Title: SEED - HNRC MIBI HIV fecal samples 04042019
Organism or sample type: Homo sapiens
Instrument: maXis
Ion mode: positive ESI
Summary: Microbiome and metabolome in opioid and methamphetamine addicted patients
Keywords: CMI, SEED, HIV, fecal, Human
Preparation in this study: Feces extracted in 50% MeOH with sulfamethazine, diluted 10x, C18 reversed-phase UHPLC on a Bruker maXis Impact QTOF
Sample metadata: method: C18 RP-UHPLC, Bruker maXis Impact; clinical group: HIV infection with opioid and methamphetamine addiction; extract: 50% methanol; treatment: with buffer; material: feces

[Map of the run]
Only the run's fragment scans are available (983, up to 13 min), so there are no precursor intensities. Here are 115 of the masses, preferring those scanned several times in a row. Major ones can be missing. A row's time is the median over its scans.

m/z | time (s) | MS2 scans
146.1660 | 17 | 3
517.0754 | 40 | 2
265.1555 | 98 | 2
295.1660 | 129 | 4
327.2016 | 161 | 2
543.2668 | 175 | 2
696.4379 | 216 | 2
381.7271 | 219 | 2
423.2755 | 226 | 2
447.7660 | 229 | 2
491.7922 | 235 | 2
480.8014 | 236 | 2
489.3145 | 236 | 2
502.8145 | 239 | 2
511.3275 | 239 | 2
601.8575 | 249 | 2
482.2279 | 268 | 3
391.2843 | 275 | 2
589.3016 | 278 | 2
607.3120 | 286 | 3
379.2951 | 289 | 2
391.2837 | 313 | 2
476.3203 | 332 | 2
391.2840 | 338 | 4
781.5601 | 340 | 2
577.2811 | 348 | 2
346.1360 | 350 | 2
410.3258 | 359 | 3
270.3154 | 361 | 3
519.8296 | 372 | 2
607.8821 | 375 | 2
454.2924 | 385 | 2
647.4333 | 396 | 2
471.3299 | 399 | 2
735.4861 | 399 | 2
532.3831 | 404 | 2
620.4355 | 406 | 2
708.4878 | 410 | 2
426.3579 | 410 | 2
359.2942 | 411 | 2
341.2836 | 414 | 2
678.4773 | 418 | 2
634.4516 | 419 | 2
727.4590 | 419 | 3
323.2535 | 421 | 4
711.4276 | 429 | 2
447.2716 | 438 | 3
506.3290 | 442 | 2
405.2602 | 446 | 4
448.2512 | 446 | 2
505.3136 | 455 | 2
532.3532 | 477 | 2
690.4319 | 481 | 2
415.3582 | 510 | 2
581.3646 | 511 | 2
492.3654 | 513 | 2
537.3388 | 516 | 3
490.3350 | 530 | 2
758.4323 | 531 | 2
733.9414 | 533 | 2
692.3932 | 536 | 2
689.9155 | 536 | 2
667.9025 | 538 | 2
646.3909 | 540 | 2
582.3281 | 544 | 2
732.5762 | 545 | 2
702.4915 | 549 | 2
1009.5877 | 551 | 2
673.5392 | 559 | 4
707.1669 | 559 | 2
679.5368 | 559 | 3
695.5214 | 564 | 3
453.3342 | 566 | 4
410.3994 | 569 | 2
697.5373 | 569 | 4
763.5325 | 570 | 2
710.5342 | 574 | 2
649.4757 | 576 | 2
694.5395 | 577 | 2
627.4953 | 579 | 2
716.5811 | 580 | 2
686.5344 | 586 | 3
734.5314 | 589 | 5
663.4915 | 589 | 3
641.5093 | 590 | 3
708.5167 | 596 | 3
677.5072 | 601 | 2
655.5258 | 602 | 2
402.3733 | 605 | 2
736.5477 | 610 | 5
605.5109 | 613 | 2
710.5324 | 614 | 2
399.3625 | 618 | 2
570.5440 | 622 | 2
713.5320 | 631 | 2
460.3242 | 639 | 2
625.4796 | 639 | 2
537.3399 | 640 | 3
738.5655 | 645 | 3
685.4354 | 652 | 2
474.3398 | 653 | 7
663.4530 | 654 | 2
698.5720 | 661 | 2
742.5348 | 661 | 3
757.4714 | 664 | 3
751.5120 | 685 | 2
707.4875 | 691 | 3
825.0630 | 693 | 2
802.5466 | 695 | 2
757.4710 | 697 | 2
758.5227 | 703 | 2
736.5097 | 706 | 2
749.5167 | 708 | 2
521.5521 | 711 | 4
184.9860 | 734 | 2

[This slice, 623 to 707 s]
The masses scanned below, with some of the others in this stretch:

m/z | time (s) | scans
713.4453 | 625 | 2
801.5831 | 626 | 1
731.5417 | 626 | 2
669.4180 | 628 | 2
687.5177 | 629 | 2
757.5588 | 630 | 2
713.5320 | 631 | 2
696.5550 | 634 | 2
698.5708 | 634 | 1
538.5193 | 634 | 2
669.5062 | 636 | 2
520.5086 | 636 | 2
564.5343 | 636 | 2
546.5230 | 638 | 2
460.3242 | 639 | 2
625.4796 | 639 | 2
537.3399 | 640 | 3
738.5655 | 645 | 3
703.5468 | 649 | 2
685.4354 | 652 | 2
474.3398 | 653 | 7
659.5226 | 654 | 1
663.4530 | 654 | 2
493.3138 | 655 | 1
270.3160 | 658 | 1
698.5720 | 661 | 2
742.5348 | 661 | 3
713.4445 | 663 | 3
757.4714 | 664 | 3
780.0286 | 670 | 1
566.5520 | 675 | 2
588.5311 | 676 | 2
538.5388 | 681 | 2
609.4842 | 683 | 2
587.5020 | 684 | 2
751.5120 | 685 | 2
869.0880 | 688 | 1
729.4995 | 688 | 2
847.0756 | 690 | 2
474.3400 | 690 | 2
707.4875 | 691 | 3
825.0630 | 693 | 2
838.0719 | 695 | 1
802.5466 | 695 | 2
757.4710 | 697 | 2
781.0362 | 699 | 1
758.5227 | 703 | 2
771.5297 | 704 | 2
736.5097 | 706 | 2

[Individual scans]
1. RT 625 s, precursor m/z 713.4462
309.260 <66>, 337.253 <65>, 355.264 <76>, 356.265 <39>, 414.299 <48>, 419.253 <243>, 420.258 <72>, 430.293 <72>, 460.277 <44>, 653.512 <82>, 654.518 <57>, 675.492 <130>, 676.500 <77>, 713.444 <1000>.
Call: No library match. No formula scored well.

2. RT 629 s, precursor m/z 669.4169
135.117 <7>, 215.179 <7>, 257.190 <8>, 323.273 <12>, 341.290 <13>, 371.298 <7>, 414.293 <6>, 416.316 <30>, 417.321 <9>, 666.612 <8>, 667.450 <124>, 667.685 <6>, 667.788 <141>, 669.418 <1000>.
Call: Tentative composition C34H62NaO11+. Another ion of the same compound would help confirm this.

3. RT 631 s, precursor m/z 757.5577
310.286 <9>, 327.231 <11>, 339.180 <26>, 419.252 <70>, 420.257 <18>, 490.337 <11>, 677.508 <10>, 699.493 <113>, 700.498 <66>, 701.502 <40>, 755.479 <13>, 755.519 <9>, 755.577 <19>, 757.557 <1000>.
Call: Tentative composition C44H78NaO8+. Another ion of the same compound would help confirm this.

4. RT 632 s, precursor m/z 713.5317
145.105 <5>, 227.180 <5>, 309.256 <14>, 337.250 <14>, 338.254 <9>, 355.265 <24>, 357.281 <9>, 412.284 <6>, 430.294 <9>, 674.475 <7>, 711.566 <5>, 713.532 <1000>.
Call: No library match. Tentative formulas, best first: C39H73N2O9+ 0.15.

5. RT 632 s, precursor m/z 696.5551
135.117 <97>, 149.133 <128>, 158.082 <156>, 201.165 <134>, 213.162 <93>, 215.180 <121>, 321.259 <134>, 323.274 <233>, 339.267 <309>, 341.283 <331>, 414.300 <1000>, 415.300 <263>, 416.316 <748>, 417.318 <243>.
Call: [M+H]+ of C44H73NO5; a weak lead is CCCCCC=CCC=CCCCCCCCC(=O)OC1CCC2(C)C(CCC3C2CCC2(C)C(C(C)CCC(=O)NCC(=O)O)CCC32)C1 or something close to it.
Chance of each structure for C44H73NO5 [M+H]+: CCCCCC=CCC=CCCCCCCCC(=O)OC1CCC2(C)C(CCC3C2CCC2(C)C(C(C)CCC(=O)NCC(=O)O)CCC32)C1 (0.31); not listed (0.69)
Peak assignments: 416.316 C26H42NO3+; 414.300 C26H40NO3+; 323.274 C24H35+; 321.259 C24H33+; 215.180 C16H23+; 201.165 C15H21+; 158.082 C7H12NO3+; 149.133 C11H17+; 135.117 C10H15+

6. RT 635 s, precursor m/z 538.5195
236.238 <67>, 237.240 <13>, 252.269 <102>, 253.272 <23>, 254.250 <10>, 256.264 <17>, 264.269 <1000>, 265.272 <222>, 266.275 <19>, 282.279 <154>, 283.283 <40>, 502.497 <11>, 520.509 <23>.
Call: ceramide; Cer 18:1;O2/16:0; C34H67NO3; [M+H]+. Double-bond positions are not determined.
Peak assignments: 282.279 C18H36NO+; 264.269 C18H34N+; 252.269 C17H34N+; 236.238 C16H30N+

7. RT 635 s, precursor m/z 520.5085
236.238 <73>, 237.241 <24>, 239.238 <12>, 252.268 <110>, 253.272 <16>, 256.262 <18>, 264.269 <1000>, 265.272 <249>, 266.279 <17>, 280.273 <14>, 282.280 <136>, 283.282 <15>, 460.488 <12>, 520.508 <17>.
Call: Elutes with scan 6, and the two masses fit one molecule, C34H67NO3, as [M+H]+ there and [M+H-H2O]+ here. Lipid: Cer 18:1;O2/16:0 (C34H67NO3, [M+H-H2O]+). Double-bond positions are not determined.
Peak assignments: 520.508 precursor; 282.280 C18H36NO+; 264.269 C18H34N+; 236.238 C16H30N+

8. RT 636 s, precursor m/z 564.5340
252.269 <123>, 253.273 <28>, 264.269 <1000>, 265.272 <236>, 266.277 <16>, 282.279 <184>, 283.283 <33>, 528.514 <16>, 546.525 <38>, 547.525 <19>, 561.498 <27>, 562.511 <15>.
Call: Fragments are those of a ceramide. Mass fits Cer 18:1;O2/18:1, C36H69NO3, as [M+H]+.
Peak assignments: 282.279 C18H36NO+; 264.269 C18H34N+; 252.269 C17H34N+

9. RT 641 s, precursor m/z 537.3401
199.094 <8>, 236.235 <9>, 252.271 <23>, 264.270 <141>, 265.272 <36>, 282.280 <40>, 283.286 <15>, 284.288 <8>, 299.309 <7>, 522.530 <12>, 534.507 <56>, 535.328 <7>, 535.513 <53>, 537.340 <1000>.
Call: Tentative composition C28H50NaO8+. Another ion of the same compound would help confirm this.

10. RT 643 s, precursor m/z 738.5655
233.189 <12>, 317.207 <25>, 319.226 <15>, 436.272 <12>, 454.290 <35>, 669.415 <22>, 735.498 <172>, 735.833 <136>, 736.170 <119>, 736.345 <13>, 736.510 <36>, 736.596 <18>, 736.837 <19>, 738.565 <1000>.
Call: Tentative composition C44H77NNaO6+. Another ion of the same compound would help confirm this.

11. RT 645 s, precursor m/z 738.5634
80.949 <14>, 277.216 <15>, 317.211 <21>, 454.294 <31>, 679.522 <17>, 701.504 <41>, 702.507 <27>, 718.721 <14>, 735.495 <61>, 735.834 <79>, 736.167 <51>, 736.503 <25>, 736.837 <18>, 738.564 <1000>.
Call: Tentative composition C44H77NNaO6+. Another ion of the same compound would help confirm this.

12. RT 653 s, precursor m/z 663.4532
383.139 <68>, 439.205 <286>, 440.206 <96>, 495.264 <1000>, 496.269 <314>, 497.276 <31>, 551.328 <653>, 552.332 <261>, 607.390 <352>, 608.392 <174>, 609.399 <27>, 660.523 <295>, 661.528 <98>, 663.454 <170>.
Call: [M+H]+, C42H63O4P, CC(C)(C)c1ccc(OP(=O)(Oc2ccc(C(C)(C)C)cc2C(C)(C)C)Oc2ccc(C(C)(C)C)cc2C(C)(C)C)c(C(C)(C)C)c1, Tris(2,4-di-tert-butylphenyl)phosphate [level 2].
Peak assignments: 663.454 precursor; 607.390 C38H56O4P+; 551.328 C34H48O4P+; 439.205 C26H32O4P+

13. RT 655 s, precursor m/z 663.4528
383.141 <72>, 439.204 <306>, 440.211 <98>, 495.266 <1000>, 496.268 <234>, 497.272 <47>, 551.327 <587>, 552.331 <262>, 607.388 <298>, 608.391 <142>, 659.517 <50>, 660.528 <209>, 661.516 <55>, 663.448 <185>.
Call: The ion is C42H64O4P+. This scan alone may not settle the call.

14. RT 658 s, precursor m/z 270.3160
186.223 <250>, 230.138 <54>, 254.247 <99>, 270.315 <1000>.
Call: The ion is C18H40N+. Class: Organonitrogen compounds.
Peak assignments: 270.315 precursor; 186.223 C12H28N+

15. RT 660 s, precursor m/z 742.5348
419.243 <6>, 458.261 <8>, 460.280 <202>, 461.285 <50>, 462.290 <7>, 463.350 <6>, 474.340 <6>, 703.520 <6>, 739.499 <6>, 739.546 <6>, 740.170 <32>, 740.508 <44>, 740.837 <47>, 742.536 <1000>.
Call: Tentative composition C39H78NNaO8P+. This scan alone may not settle the call.
Peak assignments: 742.536 precursor; 460.280 C21H44NNaO6P+

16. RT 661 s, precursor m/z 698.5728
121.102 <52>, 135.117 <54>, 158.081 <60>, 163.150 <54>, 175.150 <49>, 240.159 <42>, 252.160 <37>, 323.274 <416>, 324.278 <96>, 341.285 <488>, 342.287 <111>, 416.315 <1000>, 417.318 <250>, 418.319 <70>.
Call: [M+H]+ of C44H75NO5; a weak lead is CCCCCCCCC=CCCCCCCCC(=O)OC1CCC2(C)C(CCC3C2CCC2(C)C(C(C)CCC(=O)NCC(=O)O)CCC32)C1 or something close to it.
Peak assignments: 416.315 C26H42NO3+; 341.285 C24H37O+; 323.274 C24H35+; 240.159 C13H22NO3+; 158.081 C7H12NO3+; 135.117 C10H15+; 121.102 C9H13+

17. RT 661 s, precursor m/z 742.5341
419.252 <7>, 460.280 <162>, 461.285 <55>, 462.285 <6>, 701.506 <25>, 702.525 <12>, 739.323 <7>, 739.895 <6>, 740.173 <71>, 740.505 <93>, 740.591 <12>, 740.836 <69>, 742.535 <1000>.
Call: Appears at about the same time as scan 16, and together they fit one molecule, C44H75NO5, as [M+H]+ there and [M+2Na-H]+ here. Without that clue: Tentative composition C39H78NNaO8P+. This scan alone may not settle the call.

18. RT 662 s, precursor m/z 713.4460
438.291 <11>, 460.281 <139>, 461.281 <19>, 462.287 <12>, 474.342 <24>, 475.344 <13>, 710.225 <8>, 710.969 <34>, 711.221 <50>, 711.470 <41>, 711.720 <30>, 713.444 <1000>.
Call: Tentative composition C36H66NaO12+. Another ion of the same compound would help confirm this.

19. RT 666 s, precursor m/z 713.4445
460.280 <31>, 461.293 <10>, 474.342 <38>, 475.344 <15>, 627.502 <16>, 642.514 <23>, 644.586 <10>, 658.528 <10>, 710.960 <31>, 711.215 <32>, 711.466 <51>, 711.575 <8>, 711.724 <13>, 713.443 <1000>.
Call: Tentative composition C36H66NaO12+. Another ion of the same compound would help confirm this.

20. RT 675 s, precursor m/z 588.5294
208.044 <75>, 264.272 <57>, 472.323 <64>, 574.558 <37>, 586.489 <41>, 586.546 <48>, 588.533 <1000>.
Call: The ion is C36H71NNaO3+. Another ion of the same compound would help confirm this.

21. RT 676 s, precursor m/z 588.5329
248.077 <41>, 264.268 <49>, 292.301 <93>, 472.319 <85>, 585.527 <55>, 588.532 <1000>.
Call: The ion is C36H71NNaO3+. Another ion of the same compound would help confirm this.

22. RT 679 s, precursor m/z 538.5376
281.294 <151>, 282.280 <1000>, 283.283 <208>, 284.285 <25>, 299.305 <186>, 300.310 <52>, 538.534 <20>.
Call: [M+H]+ of C34H68N2O2; a weak lead is N-[2-(hexadecanoylamino)ethyl]hexadecanamide, CCCCCCCCCCCCCCCC(=O)NCCNC(=O)CCCCCCCCCCCCCCC or something close to it. What was isolated is the M+1 isotope of that ion.

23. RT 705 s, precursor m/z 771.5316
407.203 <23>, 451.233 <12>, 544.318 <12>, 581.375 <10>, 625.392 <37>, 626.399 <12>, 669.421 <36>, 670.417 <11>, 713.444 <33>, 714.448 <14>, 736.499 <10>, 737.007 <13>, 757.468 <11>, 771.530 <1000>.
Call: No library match. No formula scored well. Neutral losses: H2O + NH3 to 736.499.

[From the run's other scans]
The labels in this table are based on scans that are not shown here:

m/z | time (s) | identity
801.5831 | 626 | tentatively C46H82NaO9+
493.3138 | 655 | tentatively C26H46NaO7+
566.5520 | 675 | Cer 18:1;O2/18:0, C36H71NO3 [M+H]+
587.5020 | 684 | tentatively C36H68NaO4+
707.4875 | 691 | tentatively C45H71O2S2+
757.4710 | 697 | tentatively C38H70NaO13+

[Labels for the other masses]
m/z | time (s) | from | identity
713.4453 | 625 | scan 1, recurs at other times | unlabelled (perhaps background, or a peak's tail)
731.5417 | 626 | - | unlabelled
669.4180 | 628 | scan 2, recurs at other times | tentatively C34H62NaO11+ (perhaps background, or a peak's tail)
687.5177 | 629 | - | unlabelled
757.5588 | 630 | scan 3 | tentatively C44H78NaO8+
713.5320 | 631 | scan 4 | unlabelled
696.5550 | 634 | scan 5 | tentatively CCCCCC=CCC=CCCCCCCCC(=O)OC1CCC2(C)C(CCC3C2CCC2(C)C(C(C)CCC(=O)NCC(=O)O)CCC32)C1 or an isomer, C44H73NO5 [M+H]+
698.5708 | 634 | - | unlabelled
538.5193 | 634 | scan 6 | Cer 18:1;O2/16:0, C34H67NO3 [M+H]+
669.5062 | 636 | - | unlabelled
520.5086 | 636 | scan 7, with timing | probably [M+H-H2O]+ of the molecule that gives 538.5193 (Cer 18:1;O2/16:0)
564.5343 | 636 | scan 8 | Cer 18:1;O2/18:1, C36H69NO3 [M+H]+
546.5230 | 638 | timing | probably [M+H-H2O]+ of the molecule that gives 564.5343 (Cer 18:1;O2/18:1)
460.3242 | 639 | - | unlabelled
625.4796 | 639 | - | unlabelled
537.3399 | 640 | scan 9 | tentatively C28H50NaO8+
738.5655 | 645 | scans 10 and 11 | tentatively C44H77NNaO6+
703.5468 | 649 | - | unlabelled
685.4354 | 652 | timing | probably [M+Na]+ of the molecule that gives 663.4530 (putatively Tris(2,4-di-tert-butylphenyl)phosphate), usually a lab contaminant
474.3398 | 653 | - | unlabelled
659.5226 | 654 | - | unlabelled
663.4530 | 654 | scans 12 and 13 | putatively Tris(2,4-di-tert-butylphenyl)phosphate, C42H63O4P [M+H]+, usually a lab contaminant
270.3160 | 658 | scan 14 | C18H40N+
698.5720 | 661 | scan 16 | tentatively CCCCCCCCC=CCCCCCCCC(=O)OC1CCC2(C)C(CCC3C2CCC2(C)C(C(C)CCC(=O)NCC(=O)O)CCC32)C1 or an isomer, C44H75NO5 [M+H]+
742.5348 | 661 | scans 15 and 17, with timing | tentatively C39H78NNaO8P+, though it may just be [M+2Na-H]+ of the molecule that gives 698.5720 (C44H75NO5)
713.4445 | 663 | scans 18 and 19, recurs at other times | tentatively C36H66NaO12+ (perhaps background, or a peak's tail)
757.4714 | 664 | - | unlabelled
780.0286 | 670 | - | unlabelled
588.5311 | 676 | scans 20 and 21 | probably C36H71NNaO3+
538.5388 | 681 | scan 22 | perhaps an isotope peak of C34H69N2O2+
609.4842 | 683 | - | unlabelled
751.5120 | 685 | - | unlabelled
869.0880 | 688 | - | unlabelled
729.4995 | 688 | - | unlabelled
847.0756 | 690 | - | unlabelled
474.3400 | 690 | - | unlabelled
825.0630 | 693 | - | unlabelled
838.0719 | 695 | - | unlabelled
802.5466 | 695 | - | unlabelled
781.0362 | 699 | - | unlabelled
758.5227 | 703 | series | likely an ethoxylated polymer, in a series 44.026 Da apart in neutral mass
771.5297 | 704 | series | likely an ethoxylated polymer, in a series 44.026 Da apart in neutral mass
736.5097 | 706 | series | likely an ethoxylated polymer, in a series 44.026 Da apart in neutral mass

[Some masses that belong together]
- At 634 s, 2 masses probably come from one molecule, Cer 18:1;O2/16:0 (C34H67NO3): 538.5193 [M+H]+ and 520.5086 [M+H-H2O]+.
- At 636 s, 2 masses probably come from one molecule, Cer 18:1;O2/18:1 (C36H69NO3): 564.5343 [M+H]+ and 546.5230 [M+H-H2O]+.
- At 654 s, 2 masses probably come from one molecule, putatively Tris(2,4-di-tert-butylphenyl)phosphate (C42H63O4P), usually a lab contaminant: 663.4530 [M+H]+ and 685.4354 [M+Na]+.